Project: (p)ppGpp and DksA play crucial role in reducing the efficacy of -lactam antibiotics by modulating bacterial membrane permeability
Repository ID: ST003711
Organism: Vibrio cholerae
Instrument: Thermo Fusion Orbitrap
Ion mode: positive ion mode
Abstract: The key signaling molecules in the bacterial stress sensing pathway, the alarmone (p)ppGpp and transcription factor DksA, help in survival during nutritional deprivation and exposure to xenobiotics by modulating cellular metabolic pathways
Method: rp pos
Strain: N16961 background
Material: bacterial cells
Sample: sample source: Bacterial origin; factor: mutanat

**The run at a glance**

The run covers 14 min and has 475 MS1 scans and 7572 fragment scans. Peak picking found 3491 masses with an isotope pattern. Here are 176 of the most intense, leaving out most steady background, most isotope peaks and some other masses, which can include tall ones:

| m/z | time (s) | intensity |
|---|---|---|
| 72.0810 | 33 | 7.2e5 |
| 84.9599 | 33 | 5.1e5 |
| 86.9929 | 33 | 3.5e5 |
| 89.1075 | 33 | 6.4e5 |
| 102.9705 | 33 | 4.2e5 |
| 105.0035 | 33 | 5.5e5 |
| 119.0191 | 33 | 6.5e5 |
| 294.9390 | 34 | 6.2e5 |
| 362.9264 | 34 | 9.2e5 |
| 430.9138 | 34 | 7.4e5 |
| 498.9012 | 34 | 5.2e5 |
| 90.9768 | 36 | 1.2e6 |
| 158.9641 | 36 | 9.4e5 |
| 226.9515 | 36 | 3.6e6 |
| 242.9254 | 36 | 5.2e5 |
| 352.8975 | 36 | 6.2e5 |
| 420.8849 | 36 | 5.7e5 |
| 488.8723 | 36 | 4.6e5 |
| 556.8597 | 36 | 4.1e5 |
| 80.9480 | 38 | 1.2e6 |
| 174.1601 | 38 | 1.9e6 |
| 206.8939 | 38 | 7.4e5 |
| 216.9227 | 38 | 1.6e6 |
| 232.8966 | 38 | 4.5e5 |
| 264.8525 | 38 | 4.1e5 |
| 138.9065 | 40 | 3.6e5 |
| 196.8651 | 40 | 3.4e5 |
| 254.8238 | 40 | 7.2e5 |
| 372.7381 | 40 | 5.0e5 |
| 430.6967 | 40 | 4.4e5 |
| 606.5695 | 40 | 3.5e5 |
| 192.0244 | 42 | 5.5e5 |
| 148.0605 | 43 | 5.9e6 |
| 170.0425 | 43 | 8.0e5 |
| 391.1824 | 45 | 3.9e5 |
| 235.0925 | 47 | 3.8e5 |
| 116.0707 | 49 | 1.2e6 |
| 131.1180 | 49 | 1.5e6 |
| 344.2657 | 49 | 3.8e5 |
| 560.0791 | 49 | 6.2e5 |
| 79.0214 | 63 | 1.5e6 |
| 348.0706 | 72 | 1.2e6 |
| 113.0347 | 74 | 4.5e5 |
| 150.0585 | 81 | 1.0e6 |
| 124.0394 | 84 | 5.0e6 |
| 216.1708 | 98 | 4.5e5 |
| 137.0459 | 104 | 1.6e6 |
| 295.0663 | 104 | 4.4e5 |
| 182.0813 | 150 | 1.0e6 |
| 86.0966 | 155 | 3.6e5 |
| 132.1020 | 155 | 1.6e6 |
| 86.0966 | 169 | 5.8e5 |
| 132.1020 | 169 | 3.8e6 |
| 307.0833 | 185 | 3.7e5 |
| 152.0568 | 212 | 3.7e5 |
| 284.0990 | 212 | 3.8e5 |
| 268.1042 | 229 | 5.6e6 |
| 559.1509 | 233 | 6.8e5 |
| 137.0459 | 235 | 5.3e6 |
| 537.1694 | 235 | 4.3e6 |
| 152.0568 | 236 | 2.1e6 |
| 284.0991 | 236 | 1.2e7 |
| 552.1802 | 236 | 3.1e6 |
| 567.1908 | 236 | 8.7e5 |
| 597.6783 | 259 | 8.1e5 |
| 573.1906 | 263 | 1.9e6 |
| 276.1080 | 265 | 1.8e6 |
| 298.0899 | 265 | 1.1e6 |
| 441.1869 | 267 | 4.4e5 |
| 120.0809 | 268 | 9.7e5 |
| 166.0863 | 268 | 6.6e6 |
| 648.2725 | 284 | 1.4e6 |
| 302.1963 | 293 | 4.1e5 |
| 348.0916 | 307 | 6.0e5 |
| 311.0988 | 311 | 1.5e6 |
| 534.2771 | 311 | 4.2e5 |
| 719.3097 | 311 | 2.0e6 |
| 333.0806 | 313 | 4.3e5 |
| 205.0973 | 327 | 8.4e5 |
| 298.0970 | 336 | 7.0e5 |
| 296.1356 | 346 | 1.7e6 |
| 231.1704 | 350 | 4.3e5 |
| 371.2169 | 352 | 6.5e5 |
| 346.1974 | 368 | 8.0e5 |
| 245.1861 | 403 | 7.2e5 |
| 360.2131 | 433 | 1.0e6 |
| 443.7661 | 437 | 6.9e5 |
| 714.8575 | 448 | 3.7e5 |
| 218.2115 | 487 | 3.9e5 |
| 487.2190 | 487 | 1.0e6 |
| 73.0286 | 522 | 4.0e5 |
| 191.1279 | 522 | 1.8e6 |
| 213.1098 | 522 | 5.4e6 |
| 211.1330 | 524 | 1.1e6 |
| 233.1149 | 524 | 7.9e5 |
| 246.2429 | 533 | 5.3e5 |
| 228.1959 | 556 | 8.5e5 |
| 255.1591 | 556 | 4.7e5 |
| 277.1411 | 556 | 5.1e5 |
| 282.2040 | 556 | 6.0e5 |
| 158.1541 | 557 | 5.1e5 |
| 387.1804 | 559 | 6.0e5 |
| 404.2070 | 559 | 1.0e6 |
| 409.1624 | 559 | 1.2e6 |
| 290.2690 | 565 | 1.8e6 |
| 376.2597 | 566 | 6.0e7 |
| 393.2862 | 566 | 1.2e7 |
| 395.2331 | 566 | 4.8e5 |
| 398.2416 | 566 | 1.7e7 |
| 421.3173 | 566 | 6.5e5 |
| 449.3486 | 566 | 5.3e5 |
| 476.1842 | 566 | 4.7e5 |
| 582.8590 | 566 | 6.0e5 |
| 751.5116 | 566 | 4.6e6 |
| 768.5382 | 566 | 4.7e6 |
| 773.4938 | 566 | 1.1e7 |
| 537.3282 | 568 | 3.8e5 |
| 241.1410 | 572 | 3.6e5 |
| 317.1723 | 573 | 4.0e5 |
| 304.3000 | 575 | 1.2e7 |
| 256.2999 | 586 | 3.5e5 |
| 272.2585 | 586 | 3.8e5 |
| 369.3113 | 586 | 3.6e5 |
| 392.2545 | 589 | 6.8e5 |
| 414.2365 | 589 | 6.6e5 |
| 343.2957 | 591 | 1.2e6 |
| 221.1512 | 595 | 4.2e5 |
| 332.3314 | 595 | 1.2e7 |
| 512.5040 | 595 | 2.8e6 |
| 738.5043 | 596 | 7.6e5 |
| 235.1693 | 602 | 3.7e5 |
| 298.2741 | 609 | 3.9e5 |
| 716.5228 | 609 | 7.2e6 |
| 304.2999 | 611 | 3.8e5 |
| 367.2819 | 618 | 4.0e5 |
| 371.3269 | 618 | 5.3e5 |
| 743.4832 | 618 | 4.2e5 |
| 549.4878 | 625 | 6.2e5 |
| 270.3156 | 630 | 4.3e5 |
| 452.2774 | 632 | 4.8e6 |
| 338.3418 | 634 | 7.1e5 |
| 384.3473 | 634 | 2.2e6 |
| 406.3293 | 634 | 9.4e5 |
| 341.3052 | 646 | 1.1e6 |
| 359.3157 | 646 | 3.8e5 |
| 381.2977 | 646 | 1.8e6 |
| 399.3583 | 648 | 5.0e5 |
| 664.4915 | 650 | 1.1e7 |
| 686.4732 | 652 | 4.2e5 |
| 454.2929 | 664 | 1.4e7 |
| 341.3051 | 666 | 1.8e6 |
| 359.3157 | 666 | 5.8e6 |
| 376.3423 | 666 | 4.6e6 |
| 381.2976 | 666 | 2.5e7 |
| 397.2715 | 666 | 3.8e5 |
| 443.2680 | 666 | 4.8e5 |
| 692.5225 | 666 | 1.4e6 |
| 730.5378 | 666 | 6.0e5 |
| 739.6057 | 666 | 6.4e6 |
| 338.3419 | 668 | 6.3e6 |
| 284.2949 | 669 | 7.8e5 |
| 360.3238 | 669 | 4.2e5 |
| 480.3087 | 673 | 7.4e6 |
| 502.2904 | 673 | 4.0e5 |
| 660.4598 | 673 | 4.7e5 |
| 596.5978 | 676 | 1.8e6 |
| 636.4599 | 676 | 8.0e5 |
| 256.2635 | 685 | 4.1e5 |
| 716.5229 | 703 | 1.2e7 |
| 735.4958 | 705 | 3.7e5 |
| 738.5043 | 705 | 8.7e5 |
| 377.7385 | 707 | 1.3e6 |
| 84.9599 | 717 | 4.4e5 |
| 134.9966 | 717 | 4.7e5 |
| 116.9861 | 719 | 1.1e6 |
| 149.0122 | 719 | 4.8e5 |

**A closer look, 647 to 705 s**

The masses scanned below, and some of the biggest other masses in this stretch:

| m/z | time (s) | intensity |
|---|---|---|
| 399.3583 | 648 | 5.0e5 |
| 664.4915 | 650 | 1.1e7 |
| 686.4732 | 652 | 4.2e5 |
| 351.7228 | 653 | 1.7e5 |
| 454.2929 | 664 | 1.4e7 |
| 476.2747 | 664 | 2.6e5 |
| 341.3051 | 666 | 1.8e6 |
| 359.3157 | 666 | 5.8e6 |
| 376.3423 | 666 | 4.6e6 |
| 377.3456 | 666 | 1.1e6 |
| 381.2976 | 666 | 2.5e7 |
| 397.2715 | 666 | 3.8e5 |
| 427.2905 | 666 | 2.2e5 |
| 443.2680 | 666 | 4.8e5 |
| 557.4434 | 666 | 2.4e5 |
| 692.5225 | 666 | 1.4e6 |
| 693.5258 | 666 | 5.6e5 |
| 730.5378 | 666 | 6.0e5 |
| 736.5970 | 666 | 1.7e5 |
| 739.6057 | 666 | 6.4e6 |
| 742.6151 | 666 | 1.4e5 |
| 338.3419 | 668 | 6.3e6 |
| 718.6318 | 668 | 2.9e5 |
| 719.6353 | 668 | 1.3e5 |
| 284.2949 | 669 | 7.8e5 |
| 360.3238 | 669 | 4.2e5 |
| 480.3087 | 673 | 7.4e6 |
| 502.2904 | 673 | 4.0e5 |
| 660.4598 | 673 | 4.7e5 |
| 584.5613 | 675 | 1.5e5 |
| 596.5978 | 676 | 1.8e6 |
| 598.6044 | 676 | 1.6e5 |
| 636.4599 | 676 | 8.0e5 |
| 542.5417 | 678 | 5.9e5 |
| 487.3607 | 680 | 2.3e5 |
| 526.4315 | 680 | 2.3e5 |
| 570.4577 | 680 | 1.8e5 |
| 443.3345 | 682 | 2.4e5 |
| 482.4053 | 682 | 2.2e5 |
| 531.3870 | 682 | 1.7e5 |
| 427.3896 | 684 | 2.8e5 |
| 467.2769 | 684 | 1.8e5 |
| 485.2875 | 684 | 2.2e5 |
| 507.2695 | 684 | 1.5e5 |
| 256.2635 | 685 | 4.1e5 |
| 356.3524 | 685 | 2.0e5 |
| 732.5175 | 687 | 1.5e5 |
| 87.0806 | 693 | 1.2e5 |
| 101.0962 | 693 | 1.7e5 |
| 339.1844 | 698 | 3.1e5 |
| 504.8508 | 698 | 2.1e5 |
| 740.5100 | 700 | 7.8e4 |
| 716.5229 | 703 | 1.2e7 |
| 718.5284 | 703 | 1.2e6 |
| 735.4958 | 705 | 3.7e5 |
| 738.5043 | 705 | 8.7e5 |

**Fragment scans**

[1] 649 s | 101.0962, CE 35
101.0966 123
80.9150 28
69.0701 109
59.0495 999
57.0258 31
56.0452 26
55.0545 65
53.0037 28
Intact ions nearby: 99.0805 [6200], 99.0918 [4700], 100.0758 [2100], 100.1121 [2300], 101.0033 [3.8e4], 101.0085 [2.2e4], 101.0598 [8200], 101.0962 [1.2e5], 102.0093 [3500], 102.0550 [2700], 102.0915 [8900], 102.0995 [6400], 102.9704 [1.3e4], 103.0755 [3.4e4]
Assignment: Tentatively Methyl isobutyl ketone, CC(=O)CC(C)C (C6H12O, [M+H]+). (p = 0.66). Class: Organooxygen compounds.
Possible structures for C6H12O [M+H]+ (probability):
  Methyl isobutyl ketone, CC(=O)CC(C)C 0.66
  other 0.34
Fragment ions:
  55.0545 C4H7+ (loss of C2H6O)
  59.0495 C3H7O+ (loss of C3H6)
  69.0701 C5H9+ (loss of CH4O)
  101.0966 precursor

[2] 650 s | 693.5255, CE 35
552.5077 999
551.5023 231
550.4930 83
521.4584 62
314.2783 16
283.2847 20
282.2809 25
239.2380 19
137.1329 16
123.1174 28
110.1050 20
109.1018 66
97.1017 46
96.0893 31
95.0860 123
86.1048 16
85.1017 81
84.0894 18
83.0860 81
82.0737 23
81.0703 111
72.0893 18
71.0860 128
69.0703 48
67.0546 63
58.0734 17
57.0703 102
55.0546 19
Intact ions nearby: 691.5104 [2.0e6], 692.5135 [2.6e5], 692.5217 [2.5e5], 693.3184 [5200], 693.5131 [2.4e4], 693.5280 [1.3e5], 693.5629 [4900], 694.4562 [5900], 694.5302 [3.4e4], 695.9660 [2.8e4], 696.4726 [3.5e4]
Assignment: Ion formula C37H75NO8P+; adduct and structure open. What was isolated is the M+1 isotope of that ion.

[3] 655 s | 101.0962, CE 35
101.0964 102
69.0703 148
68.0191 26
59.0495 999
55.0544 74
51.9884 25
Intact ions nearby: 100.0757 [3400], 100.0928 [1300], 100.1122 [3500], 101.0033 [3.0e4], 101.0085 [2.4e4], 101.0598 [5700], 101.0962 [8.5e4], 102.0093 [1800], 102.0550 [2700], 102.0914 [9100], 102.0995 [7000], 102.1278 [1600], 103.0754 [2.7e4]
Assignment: C6H13O+; most likely C6H12O as [M+H]+. No structure assigned. (p = 0.86). Class: Organooxygen compounds.
Fragment ions:
  55.0544 C4H7+ (loss of C2H6O)
  59.0495 C3H7O+ (loss of C3H6)
  69.0703 C5H9+ (loss of CH4O)
  101.0964 precursor

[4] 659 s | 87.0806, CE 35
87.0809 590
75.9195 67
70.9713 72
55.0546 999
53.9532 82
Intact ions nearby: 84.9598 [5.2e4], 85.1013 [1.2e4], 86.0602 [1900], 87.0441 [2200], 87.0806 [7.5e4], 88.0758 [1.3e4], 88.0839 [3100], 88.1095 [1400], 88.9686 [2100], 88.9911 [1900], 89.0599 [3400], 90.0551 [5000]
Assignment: C5H11O+; most likely C5H10O as [M+H]+. No structure assigned. (p = 0.77).
Possible structures for C5H10O [M+H]+ (probability):
  2-methylbutanal, CCC(C)C=O 0.26
  2-Pentanone, CCCC(C)=O 0.06
  Methyl isopropyl ketone, CC(=O)C(C)C 0.05
  other 0.63
Fragment ions:
  55.0546 C4H7+ (loss of CH4O)
  87.0809 precursor

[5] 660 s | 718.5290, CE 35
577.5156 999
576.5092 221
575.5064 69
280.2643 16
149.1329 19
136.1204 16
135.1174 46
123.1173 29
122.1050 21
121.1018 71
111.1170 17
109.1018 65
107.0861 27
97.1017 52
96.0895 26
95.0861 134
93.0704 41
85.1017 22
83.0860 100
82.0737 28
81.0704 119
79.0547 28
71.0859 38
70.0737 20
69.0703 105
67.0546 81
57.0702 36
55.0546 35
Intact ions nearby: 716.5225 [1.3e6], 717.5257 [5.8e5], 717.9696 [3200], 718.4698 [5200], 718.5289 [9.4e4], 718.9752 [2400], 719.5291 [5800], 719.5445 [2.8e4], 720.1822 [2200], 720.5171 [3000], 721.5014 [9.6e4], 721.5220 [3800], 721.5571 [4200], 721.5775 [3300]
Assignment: By mass alone: 121.1018 C9H13+, 109.1018 C8H13+, 97.1017 C7H13+, 95.0861 C7H11+, 83.0860 C6H11+, 81.0704 C6H9+, 69.0703 C5H9+, 67.0546 C5H7+. Formula: undetermined. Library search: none.

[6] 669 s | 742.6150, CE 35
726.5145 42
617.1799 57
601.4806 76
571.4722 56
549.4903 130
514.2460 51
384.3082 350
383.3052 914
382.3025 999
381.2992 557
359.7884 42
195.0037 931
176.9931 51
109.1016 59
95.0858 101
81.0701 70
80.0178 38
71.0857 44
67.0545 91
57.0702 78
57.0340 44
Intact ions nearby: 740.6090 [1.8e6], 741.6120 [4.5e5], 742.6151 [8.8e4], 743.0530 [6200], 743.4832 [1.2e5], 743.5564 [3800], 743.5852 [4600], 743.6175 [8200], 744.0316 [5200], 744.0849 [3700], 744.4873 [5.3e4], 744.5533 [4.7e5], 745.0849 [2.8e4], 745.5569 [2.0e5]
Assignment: By mass alone: 109.1016 C8H13+, 95.0858 C7H11+, 81.0701 C6H9+, 67.0545 C5H7+, 57.0702 C4H9+. Formula: undetermined. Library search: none.

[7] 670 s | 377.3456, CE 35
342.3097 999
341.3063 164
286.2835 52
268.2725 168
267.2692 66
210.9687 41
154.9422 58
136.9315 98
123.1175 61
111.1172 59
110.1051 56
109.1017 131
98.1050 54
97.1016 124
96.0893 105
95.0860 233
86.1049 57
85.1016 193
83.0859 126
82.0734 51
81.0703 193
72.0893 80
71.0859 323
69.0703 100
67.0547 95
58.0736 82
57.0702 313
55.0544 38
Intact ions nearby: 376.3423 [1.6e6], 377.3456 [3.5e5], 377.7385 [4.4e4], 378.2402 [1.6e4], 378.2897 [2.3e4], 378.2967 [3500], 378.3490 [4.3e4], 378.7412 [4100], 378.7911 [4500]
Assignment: Ion formula C21H46NO4+; adduct and structure open. (p = 0.98) Class: Glycerolipids. What was isolated is the M+1 isotope of that ion.

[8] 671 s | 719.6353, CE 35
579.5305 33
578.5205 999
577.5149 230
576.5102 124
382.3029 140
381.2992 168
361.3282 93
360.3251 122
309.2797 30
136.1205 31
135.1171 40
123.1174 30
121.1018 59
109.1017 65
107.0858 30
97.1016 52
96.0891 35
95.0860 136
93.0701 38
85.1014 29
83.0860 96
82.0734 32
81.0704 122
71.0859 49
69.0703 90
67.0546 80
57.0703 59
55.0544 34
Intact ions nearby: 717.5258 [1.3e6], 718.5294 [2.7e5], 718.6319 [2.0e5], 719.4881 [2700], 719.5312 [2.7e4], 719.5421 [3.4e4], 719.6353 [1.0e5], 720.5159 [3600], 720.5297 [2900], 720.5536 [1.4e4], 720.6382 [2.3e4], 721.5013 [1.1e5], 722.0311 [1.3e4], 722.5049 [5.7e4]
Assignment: By mass alone: 121.1018 C9H13+, 109.1017 C8H13+, 97.1016 C7H13+, 95.0860 C7H11+, 83.0860 C6H11+, 81.0704 C6H9+, 69.0703 C5H9+, 67.0546 C5H7+, 57.0703 C4H9+. Formula: undetermined. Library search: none.

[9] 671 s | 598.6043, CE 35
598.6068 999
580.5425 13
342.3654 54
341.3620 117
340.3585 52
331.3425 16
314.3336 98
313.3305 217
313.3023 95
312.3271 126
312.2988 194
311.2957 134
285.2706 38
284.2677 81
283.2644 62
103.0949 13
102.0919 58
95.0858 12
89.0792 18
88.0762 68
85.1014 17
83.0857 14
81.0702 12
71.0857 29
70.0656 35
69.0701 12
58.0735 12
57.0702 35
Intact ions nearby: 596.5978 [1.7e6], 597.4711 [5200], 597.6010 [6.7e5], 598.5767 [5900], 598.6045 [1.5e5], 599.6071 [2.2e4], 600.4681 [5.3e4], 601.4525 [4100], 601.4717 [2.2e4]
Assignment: Ion formula probably C38H78NO3+. What was isolated is the M+2 isotope of that ion.

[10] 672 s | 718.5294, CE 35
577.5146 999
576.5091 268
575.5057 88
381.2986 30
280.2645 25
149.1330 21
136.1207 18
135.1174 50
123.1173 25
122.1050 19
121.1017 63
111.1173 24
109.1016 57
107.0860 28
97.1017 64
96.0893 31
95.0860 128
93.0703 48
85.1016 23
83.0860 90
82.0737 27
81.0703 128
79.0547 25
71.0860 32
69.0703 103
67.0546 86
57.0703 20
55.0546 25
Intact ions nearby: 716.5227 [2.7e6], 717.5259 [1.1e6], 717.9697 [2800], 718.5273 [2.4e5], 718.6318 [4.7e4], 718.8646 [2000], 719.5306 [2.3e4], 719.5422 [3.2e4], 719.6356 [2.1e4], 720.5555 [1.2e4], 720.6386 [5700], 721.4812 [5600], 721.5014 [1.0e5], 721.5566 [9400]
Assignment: By mass alone: 135.1174 C10H15+, 121.1017 C9H13+, 109.1016 C8H13+, 97.1017 C7H13+, 95.0860 C7H11+, 83.0860 C6H11+, 81.0703 C6H9+, 69.0703 C5H9+, 67.0546 C5H7+. Formula: undetermined. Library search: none.

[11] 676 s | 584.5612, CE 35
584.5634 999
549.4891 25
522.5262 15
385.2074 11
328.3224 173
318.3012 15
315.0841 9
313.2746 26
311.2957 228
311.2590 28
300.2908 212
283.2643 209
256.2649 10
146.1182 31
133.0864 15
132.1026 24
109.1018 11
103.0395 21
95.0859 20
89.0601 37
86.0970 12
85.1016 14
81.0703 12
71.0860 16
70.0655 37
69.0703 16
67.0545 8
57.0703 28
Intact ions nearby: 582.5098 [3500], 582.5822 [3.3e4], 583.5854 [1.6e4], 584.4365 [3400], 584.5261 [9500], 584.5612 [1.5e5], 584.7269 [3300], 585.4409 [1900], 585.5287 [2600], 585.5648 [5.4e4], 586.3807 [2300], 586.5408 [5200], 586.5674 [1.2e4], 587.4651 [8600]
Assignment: Ion formula probably C36H74NO4+. (p = 0.70).
Fragment ions:
  57.0703 C4H9+
  69.0703 C5H9+
  71.0860 C5H11+
  81.0703 C6H9+
  85.1016 C6H13+
  95.0859 C7H11+
  103.0395 C4H7O3+
  109.1018 C8H13+
  256.2649 C16H34NO+
  283.2643 C18H35O2+
  300.2908 C18H38NO2+
  311.2590 C19H35O3+
  311.2957 C20H39O2+
  313.2746 C19H37O3+
  318.3012 C18H40NO3+
  328.3224 C20H42NO2+
  522.5262 C34H68NO2+ (loss of C2H6O2)
  584.5634 precursor

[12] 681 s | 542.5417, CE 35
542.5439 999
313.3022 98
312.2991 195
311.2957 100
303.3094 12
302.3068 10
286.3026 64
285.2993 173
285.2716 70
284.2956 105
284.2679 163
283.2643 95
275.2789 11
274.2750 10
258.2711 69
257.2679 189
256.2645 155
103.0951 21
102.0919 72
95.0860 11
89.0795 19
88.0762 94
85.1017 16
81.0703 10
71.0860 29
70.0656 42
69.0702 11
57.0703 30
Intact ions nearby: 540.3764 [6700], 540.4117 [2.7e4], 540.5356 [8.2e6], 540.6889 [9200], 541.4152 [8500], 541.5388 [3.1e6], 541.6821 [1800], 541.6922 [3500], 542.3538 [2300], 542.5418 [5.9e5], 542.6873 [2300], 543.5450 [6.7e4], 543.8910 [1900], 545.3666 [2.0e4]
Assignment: Ion formula probably C34H70NO3+. What was isolated is the M+2 isotope of that ion.

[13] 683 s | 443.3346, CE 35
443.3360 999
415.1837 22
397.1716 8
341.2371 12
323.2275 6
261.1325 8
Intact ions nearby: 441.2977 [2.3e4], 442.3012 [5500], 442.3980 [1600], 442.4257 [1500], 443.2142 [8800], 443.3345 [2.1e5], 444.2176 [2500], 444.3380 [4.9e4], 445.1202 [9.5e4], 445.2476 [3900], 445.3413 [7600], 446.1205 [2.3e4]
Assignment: Ion formula C23H48NaO6+; adduct and structure open. This ion alone may not settle the call.

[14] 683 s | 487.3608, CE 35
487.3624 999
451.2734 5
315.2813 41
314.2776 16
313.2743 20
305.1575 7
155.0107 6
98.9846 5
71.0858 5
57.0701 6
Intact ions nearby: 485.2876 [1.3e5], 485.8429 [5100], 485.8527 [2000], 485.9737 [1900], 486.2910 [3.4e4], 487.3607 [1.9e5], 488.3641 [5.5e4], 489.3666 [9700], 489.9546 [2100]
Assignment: Ion formula C25H52NaO7+; adduct and structure open. This ion alone may not settle the call.

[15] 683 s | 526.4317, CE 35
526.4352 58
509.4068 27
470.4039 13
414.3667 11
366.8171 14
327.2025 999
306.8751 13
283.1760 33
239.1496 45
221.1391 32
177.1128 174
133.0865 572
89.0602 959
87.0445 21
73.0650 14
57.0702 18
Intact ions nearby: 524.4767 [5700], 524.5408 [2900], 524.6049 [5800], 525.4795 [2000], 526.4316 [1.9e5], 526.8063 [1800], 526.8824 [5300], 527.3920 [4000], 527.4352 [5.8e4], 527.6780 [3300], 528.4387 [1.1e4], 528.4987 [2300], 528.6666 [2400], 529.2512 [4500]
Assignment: C27H60NO8+; most likely C27H56O8 as [M+NH4]+. No structure assigned. (p = 0.89).
Fragment ions:
  239.1496 C10H23O6+
  327.2025 C14H31O8+ (loss of C13H29N)
  526.4352 precursor

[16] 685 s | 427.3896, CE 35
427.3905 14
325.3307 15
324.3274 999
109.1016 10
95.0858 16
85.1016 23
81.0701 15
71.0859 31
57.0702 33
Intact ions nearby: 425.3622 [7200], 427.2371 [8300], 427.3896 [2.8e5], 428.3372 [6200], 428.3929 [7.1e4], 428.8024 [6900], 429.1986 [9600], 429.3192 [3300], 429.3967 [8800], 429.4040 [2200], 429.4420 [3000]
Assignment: Tentatively carboxymethyl-dimethyl-[3-(octadecanoylamino)propyl]azanium, CCCCCCCCCCCCCCCCCC(=O)NCCC[N+](C)(C)CC(=O)[O-] or a related isomer (C25H50N2O3, [M+H]+). (p = 0.54).
Fragment ions:
  324.3274 C21H42NO+ (loss of C4H9NO2)
  427.3905 precursor

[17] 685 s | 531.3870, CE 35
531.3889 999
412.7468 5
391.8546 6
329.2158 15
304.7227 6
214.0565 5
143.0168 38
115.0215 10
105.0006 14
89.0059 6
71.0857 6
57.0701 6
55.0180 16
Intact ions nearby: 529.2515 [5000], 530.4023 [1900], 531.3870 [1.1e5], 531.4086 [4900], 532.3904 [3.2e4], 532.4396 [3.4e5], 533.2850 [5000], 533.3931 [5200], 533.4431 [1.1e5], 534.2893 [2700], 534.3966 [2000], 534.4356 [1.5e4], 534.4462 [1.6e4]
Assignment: Appears at about the same time as scan 15, and together they fit one molecule, C27H56O8, as [M+NH4]+ there and [M+Na]+ here. That would make the ion C27H56NaO8+.

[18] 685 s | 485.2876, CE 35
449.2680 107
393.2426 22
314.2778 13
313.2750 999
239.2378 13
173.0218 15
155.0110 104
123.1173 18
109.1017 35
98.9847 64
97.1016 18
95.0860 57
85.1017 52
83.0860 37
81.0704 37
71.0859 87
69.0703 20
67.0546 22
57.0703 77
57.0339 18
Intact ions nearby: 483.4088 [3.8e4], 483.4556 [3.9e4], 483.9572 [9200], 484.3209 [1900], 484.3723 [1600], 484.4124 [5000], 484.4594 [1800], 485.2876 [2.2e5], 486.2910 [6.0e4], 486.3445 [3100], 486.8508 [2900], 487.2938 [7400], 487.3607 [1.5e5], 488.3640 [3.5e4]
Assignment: Tentative: LPG 16:0 (C22H45O9P, [M+H]+). (lysophosphatidylglycerol).
Fragment ions:
  109.1017 C8H13+
  155.0110 C3H8O5P+
  173.0218 C3H10O6P+
  239.2378 C16H31O+
  313.2750 C19H37O3+ (loss of C3H9O6P)
  393.2426 C19H38O6P+ (loss of C3H8O3)
  449.2680 C22H42O7P+ (loss of 2 H2O)

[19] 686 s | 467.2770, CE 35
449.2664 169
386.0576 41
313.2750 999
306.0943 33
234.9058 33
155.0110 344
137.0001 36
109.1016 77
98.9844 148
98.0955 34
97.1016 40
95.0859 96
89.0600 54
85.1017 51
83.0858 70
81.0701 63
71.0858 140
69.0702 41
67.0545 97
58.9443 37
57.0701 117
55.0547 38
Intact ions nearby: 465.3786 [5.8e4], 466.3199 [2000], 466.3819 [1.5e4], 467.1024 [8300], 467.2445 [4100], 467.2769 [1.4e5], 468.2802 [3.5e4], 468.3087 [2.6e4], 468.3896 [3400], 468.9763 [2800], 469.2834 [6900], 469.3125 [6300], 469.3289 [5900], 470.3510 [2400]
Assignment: Comes out with scan 18, and the two masses fit one molecule, C22H45O9P, as [M+H]+ there and [M+H-H2O]+ here. So this ion is probably C22H44O8P+.
Fragment ions:
  57.0701 C4H9+
  67.0545 C5H7+
  69.0702 C5H9+
  71.0858 C5H11+
  81.0701 C6H9+
  83.0858 C6H11+
  85.1017 C6H13+
  89.0600 C4H9O2+
  95.0859 C7H11+
  98.9844 H4O4P+
  109.1016 C8H13+
  155.0110 C3H8O5P+
  313.2750 C19H37O3+ (loss of C3H7O5P)

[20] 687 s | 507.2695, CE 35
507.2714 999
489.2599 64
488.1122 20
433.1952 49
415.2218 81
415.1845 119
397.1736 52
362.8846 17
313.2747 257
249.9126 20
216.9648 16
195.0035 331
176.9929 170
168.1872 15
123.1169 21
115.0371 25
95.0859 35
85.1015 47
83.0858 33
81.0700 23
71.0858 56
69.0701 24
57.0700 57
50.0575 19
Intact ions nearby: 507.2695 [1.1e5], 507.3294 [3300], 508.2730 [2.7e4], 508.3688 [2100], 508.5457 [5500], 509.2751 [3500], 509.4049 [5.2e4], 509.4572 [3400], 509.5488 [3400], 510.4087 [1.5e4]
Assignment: Comes out with scan 18, and the two masses fit one molecule, C22H45O9P, as [M+H]+ there and [M+Na]+ here. Probably LPG 16:0, C22H45O9P, as [M+Na]+. (p = 0.88).
Fragment ions:
  57.0700 C4H9+
  69.0701 C5H9+
  71.0858 C5H11+
  81.0700 C6H9+
  83.0858 C6H11+
  85.1015 C6H13+
  95.0859 C7H11+
  115.0371 C3H8NaO3+
  123.1169 C9H15+
  176.9929 C3H7NaO5P+
  195.0035 C3H9NaO6P+
  313.2747 C19H37O3+ (loss of C3H8NaO6P)
  489.2599 C22H43NaO8P+ (loss of H2O)
  507.2714 precursor

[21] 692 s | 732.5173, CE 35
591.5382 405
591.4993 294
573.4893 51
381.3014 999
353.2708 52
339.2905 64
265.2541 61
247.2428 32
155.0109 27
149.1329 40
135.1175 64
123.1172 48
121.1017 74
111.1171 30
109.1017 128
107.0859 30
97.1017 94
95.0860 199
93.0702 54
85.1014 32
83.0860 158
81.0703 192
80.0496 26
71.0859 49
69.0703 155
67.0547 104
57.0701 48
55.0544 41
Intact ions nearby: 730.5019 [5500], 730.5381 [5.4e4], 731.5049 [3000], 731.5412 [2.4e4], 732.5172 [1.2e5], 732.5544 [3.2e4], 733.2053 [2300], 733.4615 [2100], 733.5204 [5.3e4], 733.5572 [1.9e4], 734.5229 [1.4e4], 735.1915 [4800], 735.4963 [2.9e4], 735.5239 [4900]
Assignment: Ion formula C39H75NO9P+; adduct and structure open. (p = 0.92). Class: Glycerophospholipids.
Fragment ions:
  55.0544 C4H7+
  57.0701 C4H9+
  67.0547 C5H7+
  69.0703 C5H9+
  71.0859 C5H11+
  81.0703 C6H9+
  83.0860 C6H11+
  93.0702 C7H9+
  95.0860 C7H11+
  97.1017 C7H13+
  109.1017 C8H13+
  121.1017 C9H13+
  123.1172 C9H15+
  135.1175 C10H15+
  149.1329 C11H17+
  265.2541 C18H33O+
  339.2905 C21H39O3+
  353.2708 C21H37O4+
  381.3014 C23H41O4+
  573.4893 C37H65O4+
  591.4993 C37H67O5+ (loss of C2H8NO4P)
  591.5382 C38H71O4+ (loss of CH4NO5P)

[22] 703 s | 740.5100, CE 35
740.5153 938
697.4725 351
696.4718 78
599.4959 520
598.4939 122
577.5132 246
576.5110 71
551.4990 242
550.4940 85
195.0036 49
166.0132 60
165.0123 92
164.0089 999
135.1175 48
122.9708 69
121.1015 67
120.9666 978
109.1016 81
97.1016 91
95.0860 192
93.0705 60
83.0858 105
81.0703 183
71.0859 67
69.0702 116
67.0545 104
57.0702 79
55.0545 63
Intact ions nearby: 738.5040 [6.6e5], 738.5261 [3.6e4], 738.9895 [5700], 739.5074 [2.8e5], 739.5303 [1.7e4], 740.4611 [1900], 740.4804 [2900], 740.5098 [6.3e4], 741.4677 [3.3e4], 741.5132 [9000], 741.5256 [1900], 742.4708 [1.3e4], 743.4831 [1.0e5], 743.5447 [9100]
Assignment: A weak lead: PE 34:2, C39H74NO8P, [M+Na]+. What was isolated is the M+2 isotope of that ion. (p = 0.62)

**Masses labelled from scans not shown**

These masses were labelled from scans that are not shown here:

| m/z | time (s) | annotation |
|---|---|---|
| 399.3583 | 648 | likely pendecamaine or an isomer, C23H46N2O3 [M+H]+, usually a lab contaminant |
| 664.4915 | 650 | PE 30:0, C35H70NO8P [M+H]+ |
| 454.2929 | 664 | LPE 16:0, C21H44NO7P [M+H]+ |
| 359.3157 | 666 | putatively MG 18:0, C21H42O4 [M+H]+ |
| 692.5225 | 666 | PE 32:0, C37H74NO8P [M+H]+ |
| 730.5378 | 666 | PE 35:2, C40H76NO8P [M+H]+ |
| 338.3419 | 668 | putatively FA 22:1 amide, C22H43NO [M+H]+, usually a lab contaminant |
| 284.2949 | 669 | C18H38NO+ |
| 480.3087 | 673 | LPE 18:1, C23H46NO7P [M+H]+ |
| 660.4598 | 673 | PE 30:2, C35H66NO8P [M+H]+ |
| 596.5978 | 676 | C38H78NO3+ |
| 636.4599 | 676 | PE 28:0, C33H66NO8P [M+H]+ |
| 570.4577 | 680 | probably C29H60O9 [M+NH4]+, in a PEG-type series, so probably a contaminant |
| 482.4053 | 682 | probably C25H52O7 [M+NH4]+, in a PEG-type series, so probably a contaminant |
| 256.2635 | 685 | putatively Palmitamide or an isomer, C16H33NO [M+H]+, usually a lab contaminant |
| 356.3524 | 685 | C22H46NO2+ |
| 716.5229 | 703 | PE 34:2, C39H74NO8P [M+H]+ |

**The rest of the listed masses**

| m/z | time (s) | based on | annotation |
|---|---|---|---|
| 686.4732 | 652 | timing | probably [M+Na]+ of the molecule that gives 664.4915 (PE 30:0) |
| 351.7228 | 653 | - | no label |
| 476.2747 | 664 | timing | probably [M+Na]+ of the molecule that gives 454.2929 (LPE 16:0) |
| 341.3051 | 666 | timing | probably [M+H-H2O]+ of the molecule that gives 359.3157 (putatively MG 18:0) |
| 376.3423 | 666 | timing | probably [M+NH4]+ of the molecule that gives 359.3157 (putatively MG 18:0) |
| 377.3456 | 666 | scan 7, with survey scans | probably an isotope peak of 376.3423 |
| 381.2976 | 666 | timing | probably [M+Na]+ of the molecule that gives 359.3157 (putatively MG 18:0) |
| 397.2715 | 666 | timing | probably [M+K]+ of the molecule that gives 359.3157 (putatively MG 18:0) |
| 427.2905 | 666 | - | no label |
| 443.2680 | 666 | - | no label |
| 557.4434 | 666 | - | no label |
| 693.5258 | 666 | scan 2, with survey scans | probably an isotope peak of 692.5225 |
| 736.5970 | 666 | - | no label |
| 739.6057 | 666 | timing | probably [2M+Na]+ of the molecule that gives 359.3157 (putatively MG 18:0) |
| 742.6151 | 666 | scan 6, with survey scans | probably an isotope peak of 739.6057 |
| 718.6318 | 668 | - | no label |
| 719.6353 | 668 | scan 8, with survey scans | probably an isotope peak of 718.6318 |
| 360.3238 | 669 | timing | probably [M+Na]+ of the molecule that gives 338.3419 (putatively FA 22:1 amide), usually a lab contaminant |
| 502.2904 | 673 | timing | probably [M+Na]+ of the molecule that gives 480.3087 (LPE 18:1) |
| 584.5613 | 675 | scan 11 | tentatively C36H74NO4+ |
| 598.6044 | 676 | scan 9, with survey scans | probably an isotope peak of 596.5978 |
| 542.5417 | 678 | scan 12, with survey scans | probably an isotope peak of 540.5354 |
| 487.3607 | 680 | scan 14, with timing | probably [M+Na]+ of the molecule that gives 482.4053 (C25H52O7), in a PEG-type series, so probably a contaminant |
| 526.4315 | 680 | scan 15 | probably C27H56O8 [M+NH4]+, in a PEG-type series, so probably a contaminant |
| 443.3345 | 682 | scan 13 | probably C23H48NaO6+, in a PEG-type series, so probably a contaminant |
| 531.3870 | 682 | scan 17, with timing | probably [M+Na]+ of the molecule that gives 526.4315 (C27H56O8), in a PEG-type series, so probably a contaminant |
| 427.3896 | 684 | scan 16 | tentatively carboxymethyl-dimethyl-[3-(octadecanoylamino)propyl]azanium or an isomer, C25H50N2O3 [M+H]+, usually a lab contaminant |
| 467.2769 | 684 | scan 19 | tentatively C22H44O8P+ |
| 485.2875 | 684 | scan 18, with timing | probably [M+H]+ of the molecule that gives 507.2695 (likely LPG 16:0) |
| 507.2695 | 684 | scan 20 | likely LPG 16:0, C22H45O9P [M+Na]+ |
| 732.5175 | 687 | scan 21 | C39H75NO9P+ |
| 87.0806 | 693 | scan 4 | probably C5H10O [M+H]+ |
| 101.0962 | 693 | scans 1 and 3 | tentatively Methyl isobutyl ketone, C6H12O [M+H]+, usually a lab contaminant |
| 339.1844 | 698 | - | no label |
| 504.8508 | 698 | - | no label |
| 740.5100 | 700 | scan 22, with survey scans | probably an isotope peak of 738.5043 |
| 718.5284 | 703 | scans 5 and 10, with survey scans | probably an isotope peak of 716.5229 |
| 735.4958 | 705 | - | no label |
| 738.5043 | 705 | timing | probably [M+Na]+ of the molecule that gives 716.5229 (PE 34:2) |

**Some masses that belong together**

- At 650 s, 2 masses probably come from one molecule, PE 30:0 (C35H70NO8P): 664.4915 [M+H]+ and 686.4732 [M+Na]+.
- At 664 s, 2 masses probably come from one molecule, LPE 16:0 (C21H44NO7P): 454.2929 [M+H]+ and 476.2747 [M+Na]+.
- At 666 s, 6 masses probably come from one molecule, putatively MG 18:0 (C21H42O4): 359.3157 [M+H]+, 381.2976 [M+Na]+, 376.3423 [M+NH4]+, 397.2715 [M+K]+, 341.3051 [M+H-H2O]+ and 739.6057 [2M+Na]+.
- At 668 s, 2 masses probably come from one molecule, putatively FA 22:1 amide (C22H43NO), usually a lab contaminant: 338.3419 [M+H]+ and 360.3238 [M+Na]+.
- At 673 s, 2 masses probably come from one molecule, LPE 18:1 (C23H46NO7P): 480.3087 [M+H]+ and 502.2904 [M+Na]+.
- At 680 s, 2 masses probably come from one molecule, C27H56O8, in a PEG-type series, so probably a contaminant: 526.4315 [M+NH4]+ and 531.3870 [M+Na]+.
- At 682 s, 2 masses probably come from one molecule, C25H52O7, in a PEG-type series, so probably a contaminant: 482.4053 [M+NH4]+ and 487.3607 [M+Na]+.
- At 684 s, 2 masses probably come from one molecule, likely LPG 16:0 (C22H45O9P): 507.2695 [M+Na]+ and 485.2875 [M+H]+.
- At 703 s, 2 masses probably come from one molecule, PE 34:2 (C39H74NO8P): 716.5229 [M+H]+ and 738.5043 [M+Na]+.